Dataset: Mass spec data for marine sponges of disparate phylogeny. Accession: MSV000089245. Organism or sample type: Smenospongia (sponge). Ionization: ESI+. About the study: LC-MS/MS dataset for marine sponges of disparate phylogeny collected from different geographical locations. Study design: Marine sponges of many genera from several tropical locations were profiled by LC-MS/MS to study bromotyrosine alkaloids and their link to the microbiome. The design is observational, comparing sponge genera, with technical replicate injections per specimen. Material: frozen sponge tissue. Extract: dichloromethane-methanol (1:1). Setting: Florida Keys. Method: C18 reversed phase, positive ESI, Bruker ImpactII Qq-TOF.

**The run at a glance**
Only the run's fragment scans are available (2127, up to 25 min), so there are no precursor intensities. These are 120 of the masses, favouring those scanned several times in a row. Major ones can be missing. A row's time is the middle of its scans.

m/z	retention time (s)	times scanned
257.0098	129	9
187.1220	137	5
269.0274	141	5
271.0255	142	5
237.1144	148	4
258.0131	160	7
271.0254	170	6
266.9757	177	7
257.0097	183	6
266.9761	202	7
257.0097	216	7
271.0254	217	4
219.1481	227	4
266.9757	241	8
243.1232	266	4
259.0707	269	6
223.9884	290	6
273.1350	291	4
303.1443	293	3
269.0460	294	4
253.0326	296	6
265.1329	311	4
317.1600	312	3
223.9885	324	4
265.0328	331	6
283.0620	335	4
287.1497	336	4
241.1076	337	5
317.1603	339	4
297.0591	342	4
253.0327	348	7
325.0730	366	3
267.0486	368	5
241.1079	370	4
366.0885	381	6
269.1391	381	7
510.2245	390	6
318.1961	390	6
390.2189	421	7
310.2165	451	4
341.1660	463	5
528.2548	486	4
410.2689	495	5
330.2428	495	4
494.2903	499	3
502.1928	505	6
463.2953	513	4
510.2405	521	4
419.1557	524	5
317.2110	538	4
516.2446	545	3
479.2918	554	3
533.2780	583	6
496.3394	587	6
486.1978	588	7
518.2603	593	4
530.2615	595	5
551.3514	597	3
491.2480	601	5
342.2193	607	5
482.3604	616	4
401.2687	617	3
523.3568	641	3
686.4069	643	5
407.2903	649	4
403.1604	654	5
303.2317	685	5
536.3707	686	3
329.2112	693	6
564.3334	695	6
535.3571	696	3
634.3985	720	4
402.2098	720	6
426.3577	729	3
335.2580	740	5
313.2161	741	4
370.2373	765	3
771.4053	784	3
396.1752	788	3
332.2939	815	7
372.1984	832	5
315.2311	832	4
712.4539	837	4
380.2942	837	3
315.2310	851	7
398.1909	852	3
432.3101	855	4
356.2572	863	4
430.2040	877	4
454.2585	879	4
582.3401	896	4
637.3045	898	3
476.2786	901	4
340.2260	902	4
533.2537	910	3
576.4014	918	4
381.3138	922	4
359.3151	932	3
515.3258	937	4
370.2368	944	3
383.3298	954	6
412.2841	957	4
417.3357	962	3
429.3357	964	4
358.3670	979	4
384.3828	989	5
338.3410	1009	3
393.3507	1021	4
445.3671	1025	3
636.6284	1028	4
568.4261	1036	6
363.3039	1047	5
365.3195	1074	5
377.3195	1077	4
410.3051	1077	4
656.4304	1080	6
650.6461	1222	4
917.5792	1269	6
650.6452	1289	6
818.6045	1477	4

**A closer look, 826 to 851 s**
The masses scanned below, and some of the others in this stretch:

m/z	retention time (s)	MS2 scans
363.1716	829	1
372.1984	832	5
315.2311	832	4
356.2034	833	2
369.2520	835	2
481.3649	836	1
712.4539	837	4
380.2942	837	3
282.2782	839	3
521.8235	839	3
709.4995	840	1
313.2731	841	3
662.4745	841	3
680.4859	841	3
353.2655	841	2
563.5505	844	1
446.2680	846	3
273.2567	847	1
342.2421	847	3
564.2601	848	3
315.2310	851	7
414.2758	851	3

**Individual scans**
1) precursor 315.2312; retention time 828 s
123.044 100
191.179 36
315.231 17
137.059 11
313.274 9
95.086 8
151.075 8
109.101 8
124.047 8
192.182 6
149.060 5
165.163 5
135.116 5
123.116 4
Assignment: Ion C21H31O2+, likely [M+H]+ of C21H30O2; structure open.
Peaks: 95.086 C7H11+; 109.101 C8H13+; 123.044 C7H7O2+; 123.116 C9H15+; 135.116 C10H15+; 137.059 C8H9O2+; 149.060 C9H9O2+; 151.075 C9H11O2+; 165.163 C12H21+; 315.231 precursor
Chance of each structure for C21H30O2 [M+H]+: 0.10 CC1=CCC2C(C)(C)CCCC2(C)C1Cc1cc(O)ccc1O; 0.05 CC1CCC2C(C)(C)CCCC23Oc2ccc(O)cc2CC13C; 0.05 CC1(C)CCCC2(C)C1CCC1(C)Oc3ccc(O)cc3CC12; 0.04 CC1(C)CCCC2(C)C1CCC1(C)Oc3cccc(O)c3CC12; 0.03 CC1CCC2=C(CCCC2(C)C)C1(C)Cc1cc(O)ccc1O; 0.73 none of these

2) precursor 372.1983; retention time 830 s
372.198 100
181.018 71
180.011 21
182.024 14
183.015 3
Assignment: Ranked ion formulas (unconfirmed): C22H30NO2S+ 0.28.

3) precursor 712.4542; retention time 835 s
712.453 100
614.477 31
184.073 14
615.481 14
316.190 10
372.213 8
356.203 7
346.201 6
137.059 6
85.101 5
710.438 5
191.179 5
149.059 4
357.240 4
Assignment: Losses from the precursor: H3PO4 to 614.477. By mass alone: 85.101 C6H13+. Ranked ion formulas (unconfirmed): C38H67NO9P+ 0.18.

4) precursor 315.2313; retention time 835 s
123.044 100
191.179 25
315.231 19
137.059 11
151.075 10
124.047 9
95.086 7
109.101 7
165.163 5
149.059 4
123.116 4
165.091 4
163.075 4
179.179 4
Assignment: Ion formula C21H31O2+; adduct and structure open.
Peaks: 95.086 C7H11+; 109.101 C8H13+; 123.044 C7H7O2+; 123.116 C9H15+; 137.059 C8H9O2+; 149.059 C9H9O2+; 151.075 C9H11O2+; 165.091 C10H13O2+; 165.163 C12H21+; 315.231 precursor

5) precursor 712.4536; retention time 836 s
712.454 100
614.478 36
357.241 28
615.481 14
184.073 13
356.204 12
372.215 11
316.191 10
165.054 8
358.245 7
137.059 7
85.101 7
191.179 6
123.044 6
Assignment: Losses from the precursor: H3PO4 to 614.478. By mass alone: 85.101 C6H13+.

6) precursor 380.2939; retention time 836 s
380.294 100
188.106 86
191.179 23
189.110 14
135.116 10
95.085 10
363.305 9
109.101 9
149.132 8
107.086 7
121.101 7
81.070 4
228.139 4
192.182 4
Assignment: Ion C26H38NO+, likely [M+H]+ of C26H37NO; structure open.
Peaks: 81.070 C6H9+; 95.085 C7H11+; 107.086 C8H11+; 109.101 C8H13+; 121.101 C9H13+; 135.116 C10H15+; 149.132 C11H17+; 188.106 C12H14NO+; 228.139 C15H18NO+; 380.294 precursor

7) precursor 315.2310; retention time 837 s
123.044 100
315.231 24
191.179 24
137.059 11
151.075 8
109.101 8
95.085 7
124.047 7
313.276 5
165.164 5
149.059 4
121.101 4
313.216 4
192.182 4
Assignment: Ion formula C21H31O2+; adduct and structure open.
Peaks: 95.085 C7H11+; 109.101 C8H13+; 123.044 C7H7O2+; 137.059 C8H9O2+; 149.059 C9H9O2+; 151.075 C9H11O2+; 165.164 C12H21+; 315.231 precursor

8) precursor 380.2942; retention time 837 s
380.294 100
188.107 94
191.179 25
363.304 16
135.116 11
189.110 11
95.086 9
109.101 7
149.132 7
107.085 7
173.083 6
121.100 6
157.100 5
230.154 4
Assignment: Ion C26H38NO+, likely [M+H]+ of C26H37NO; structure open.
Peaks: 95.086 C7H11+; 107.085 C8H11+; 109.101 C8H13+; 121.100 C9H13+; 135.116 C10H15+; 149.132 C11H17+; 157.100 C12H13+; 188.107 C12H14NO+; 230.154 C15H20NO+; 380.294 precursor

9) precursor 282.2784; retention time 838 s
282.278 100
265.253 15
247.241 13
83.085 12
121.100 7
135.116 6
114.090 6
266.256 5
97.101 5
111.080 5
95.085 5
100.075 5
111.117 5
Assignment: [M+H]+ of C18H35NO. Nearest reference: FA 18:1 amide; the fit is partial. Double-bond position and branching are not determined. Class: fatty acid amide.
Peaks: 83.085 C6H11+; 95.085 C7H11+; 97.101 C7H13+; 111.117 C8H15+; 114.090 C6H12NO+; 135.116 C10H15+; 247.241 C18H31+ (H2O + NH3 lost); 265.253 C18H33O+ (NH3 lost); 282.278 precursor

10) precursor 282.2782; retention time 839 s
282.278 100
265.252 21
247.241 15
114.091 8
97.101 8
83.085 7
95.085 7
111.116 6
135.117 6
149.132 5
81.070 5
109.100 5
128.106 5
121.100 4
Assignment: A weak lead: FA 18:1 amide, C18H35NO, [M+H]+.
Peaks: 81.070 C6H9+; 83.085 C6H11+; 95.085 C7H11+; 97.101 C7H13+; 109.100 C8H13+; 111.116 C8H15+; 114.091 C6H12NO+; 121.100 C9H13+; 128.106 C7H14NO+; 135.117 C10H15+; 149.132 C11H17+; 247.241 C18H31+ (H2O + NH3 lost); 265.252 C18H33O+ (NH3 lost); 282.278 precursor

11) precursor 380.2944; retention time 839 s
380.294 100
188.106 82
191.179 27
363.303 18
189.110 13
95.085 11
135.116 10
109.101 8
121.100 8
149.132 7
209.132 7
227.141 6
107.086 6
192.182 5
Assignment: Ion C26H38NO+, likely [M+H]+ of C26H37NO; structure open.
Peaks: 95.085 C7H11+; 107.086 C8H11+; 109.101 C8H13+; 121.100 C9H13+; 135.116 C10H15+; 149.132 C11H17+; 188.106 C12H14NO+; 209.132 C16H17+; 380.294 precursor

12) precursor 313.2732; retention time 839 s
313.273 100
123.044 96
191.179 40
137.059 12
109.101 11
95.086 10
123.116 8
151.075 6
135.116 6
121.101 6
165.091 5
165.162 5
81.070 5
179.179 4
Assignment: Ion formula probably C19H37O3+.

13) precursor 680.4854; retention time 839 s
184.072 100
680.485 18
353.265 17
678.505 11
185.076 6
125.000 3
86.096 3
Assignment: Ion C35H71NO9P+, likely [M+H]+ of C35H70NO9P; structure open. Likely class: Glycerophospholipids.
Peaks: 184.072 C5H15NO4P+; 680.485 precursor

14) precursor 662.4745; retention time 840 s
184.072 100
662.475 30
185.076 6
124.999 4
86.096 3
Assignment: Fragments are those of a phosphatidylcholine. Mass fits PC 27:1, C35H68NO8P, as [M+H]+. Sum composition; the individual chains are not resolved.
Peaks: 184.072 C5H15NO4P+; 662.475 precursor

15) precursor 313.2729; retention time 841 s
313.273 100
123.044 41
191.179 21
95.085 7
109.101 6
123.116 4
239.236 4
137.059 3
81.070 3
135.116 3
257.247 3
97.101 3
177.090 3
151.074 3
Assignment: Ion formula probably C19H37O3+.

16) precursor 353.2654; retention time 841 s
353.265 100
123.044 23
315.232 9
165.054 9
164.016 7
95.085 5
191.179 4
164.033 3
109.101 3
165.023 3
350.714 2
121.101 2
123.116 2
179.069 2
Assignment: Ion formula C19H38NaO4+; adduct and structure open. This ion alone may not settle the call.

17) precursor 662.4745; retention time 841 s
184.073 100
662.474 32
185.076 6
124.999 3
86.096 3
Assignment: Level 3: PC 27:1 | C35H68NO8P | [M+H]+. Sum composition; the individual chains are not resolved.
Peaks: 184.073 C5H15NO4P+; 662.474 precursor

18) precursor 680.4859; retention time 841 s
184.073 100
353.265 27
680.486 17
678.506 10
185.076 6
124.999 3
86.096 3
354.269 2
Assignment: Ion C35H71NO9P+, likely [M+H]+ of C35H70NO9P; structure open. Likely class: Glycerophospholipids.
Peaks: 184.073 C5H15NO4P+; 680.486 precursor

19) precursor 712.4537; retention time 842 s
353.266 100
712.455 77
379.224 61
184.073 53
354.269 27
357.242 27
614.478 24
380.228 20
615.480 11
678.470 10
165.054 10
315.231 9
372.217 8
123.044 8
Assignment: A weak lead: PC 28:2;O, C36H68NO9P, [M+Na]+. This ion alone may not settle the call.
Peaks: 123.044 C7H7O2+; 165.054 C9H9O3+; 614.478 C36H65NNaO5+ (H3PO4 lost); 712.455 precursor

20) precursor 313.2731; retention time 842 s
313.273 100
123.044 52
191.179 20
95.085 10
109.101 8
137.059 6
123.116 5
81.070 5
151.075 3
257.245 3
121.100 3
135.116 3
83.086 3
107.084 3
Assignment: Ion formula probably C19H37O3+.

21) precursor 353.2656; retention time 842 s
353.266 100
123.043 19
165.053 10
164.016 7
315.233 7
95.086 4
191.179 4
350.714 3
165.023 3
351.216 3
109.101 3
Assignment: Ion formula probably C19H38NaO4+. This ion alone may not settle the call.

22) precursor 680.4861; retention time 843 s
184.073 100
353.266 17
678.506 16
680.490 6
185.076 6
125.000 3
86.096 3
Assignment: Ion C35H71NO9P+, likely [M+H]+ of C35H70NO9P; structure open. Likely class: Glycerophospholipids.
Peaks: 184.073 C5H15NO4P+; 680.490 precursor

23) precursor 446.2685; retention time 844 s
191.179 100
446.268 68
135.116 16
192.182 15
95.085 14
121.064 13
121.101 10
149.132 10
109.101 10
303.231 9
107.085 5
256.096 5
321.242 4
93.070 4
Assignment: Ranked ion formulas (unconfirmed): C29H36NO3+ 0.52. The first would be C29H35NO3 as [M+H]+. Under C29H36NO3+: assigned product ions: 303.231 C20H31O2+, 256.096 C15H14NO3+, 149.132 C11H17+, 135.116 C10H15+, 121.101 C9H13+, 121.064 C8H9O+, 109.101 C8H13+, 107.085 C8H11+, 95.085 C7H11+.

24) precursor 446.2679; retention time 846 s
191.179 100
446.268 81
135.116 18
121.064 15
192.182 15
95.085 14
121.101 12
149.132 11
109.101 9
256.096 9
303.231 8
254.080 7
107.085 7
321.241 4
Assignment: Ranked ion formulas (unconfirmed): C29H36NO3+ 0.57. The first would be C29H35NO3 as [M+H]+. Under C29H36NO3+: assigned product ions: 303.231 C20H31O2+, 256.096 C15H14NO3+, 254.080 C15H12NO3+, 149.132 C11H17+, 135.116 C10H15+, 121.101 C9H13+, 121.064 C8H9O+, 109.101 C8H13+, 107.085 C8H11+, 95.085 C7H11+.

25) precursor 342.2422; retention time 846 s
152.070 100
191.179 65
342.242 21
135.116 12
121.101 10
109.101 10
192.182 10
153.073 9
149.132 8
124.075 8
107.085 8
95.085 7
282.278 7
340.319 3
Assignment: Ion C22H32NO2+, likely [M+H]+ of C22H31NO2; structure open. Likely class: Prenol lipids.
Peaks: 95.085 C7H11+; 107.085 C8H11+; 109.101 C8H13+; 121.101 C9H13+; 124.075 C7H10NO+; 135.116 C10H15+; 149.132 C11H17+; 152.070 C8H10NO2+; 342.242 precursor

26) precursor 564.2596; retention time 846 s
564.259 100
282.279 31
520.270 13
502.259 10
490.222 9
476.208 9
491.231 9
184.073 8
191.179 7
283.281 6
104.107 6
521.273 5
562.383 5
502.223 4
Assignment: Losses from the precursor: CO2 to 520.270. By mass alone: 104.107 C5H14NO+. Possible markers: 104.107 (choline). Ranked ion formulas (unconfirmed): C32H38NO8+ 0.29.

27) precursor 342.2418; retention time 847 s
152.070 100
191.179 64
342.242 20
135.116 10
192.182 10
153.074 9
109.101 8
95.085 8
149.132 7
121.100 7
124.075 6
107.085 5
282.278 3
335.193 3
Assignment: Ion C22H32NO2+, likely [M+H]+ of C22H31NO2; structure open. Likely class: Prenol lipids.
Peaks: 95.085 C7H11+; 107.085 C8H11+; 109.101 C8H13+; 121.100 C9H13+; 124.075 C7H10NO+; 135.116 C10H15+; 149.132 C11H17+; 152.070 C8H10NO2+; 342.242 precursor

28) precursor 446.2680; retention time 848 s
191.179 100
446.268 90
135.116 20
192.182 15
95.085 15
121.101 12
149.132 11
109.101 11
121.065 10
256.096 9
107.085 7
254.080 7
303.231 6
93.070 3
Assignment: Ranked ion formulas (unconfirmed): C29H36NO3+ 0.59. The first would be C29H35NO3 as [M+H]+. Under C29H36NO3+: fragment formulas: 303.231 C20H31O2+, 256.096 C15H14NO3+, 254.080 C15H12NO3+, 149.132 C11H17+, 135.116 C10H15+, 121.101 C9H13+, 121.065 C8H9O+, 109.101 C8H13+, 107.085 C8H11+, 95.085 C7H11+.

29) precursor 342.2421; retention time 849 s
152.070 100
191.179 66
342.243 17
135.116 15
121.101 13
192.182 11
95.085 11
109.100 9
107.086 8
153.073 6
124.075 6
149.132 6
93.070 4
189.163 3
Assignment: Ion C22H32NO2+, likely [M+H]+ of C22H31NO2; structure open. Likely class: Prenol lipids.
Peaks: 93.070 C7H9+; 95.085 C7H11+; 107.086 C8H11+; 109.100 C8H13+; 121.101 C9H13+; 124.075 C7H10NO+; 135.116 C10H15+; 149.132 C11H17+; 152.070 C8H10NO2+; 342.243 precursor

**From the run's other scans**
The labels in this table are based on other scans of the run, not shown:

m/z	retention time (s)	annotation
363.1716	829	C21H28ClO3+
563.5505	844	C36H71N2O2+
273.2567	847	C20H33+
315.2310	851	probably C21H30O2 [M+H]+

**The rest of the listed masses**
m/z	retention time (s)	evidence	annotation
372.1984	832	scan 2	unassigned
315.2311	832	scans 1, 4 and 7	probably C21H30O2 [M+H]+
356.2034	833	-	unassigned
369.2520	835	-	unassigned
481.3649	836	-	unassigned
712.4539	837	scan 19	tentatively PC 28:2;O, C36H68NO9P [M+Na]+
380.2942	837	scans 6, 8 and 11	probably C26H37NO [M+H]+
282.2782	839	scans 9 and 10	tentatively FA 18:1 amide or an isomer, C18H35NO [M+H]+, usually a lab contaminant
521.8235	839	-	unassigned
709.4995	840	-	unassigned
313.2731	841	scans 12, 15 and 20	tentatively C19H37O3+
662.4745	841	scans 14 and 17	PC 27:1, C35H68NO8P [M+H]+
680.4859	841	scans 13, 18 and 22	probably C35H70NO9P [M+H]+
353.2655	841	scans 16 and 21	probably C19H38NaO4+
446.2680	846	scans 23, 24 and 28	unassigned
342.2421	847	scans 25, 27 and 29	probably C22H31NO2 [M+H]+
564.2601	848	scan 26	unassigned
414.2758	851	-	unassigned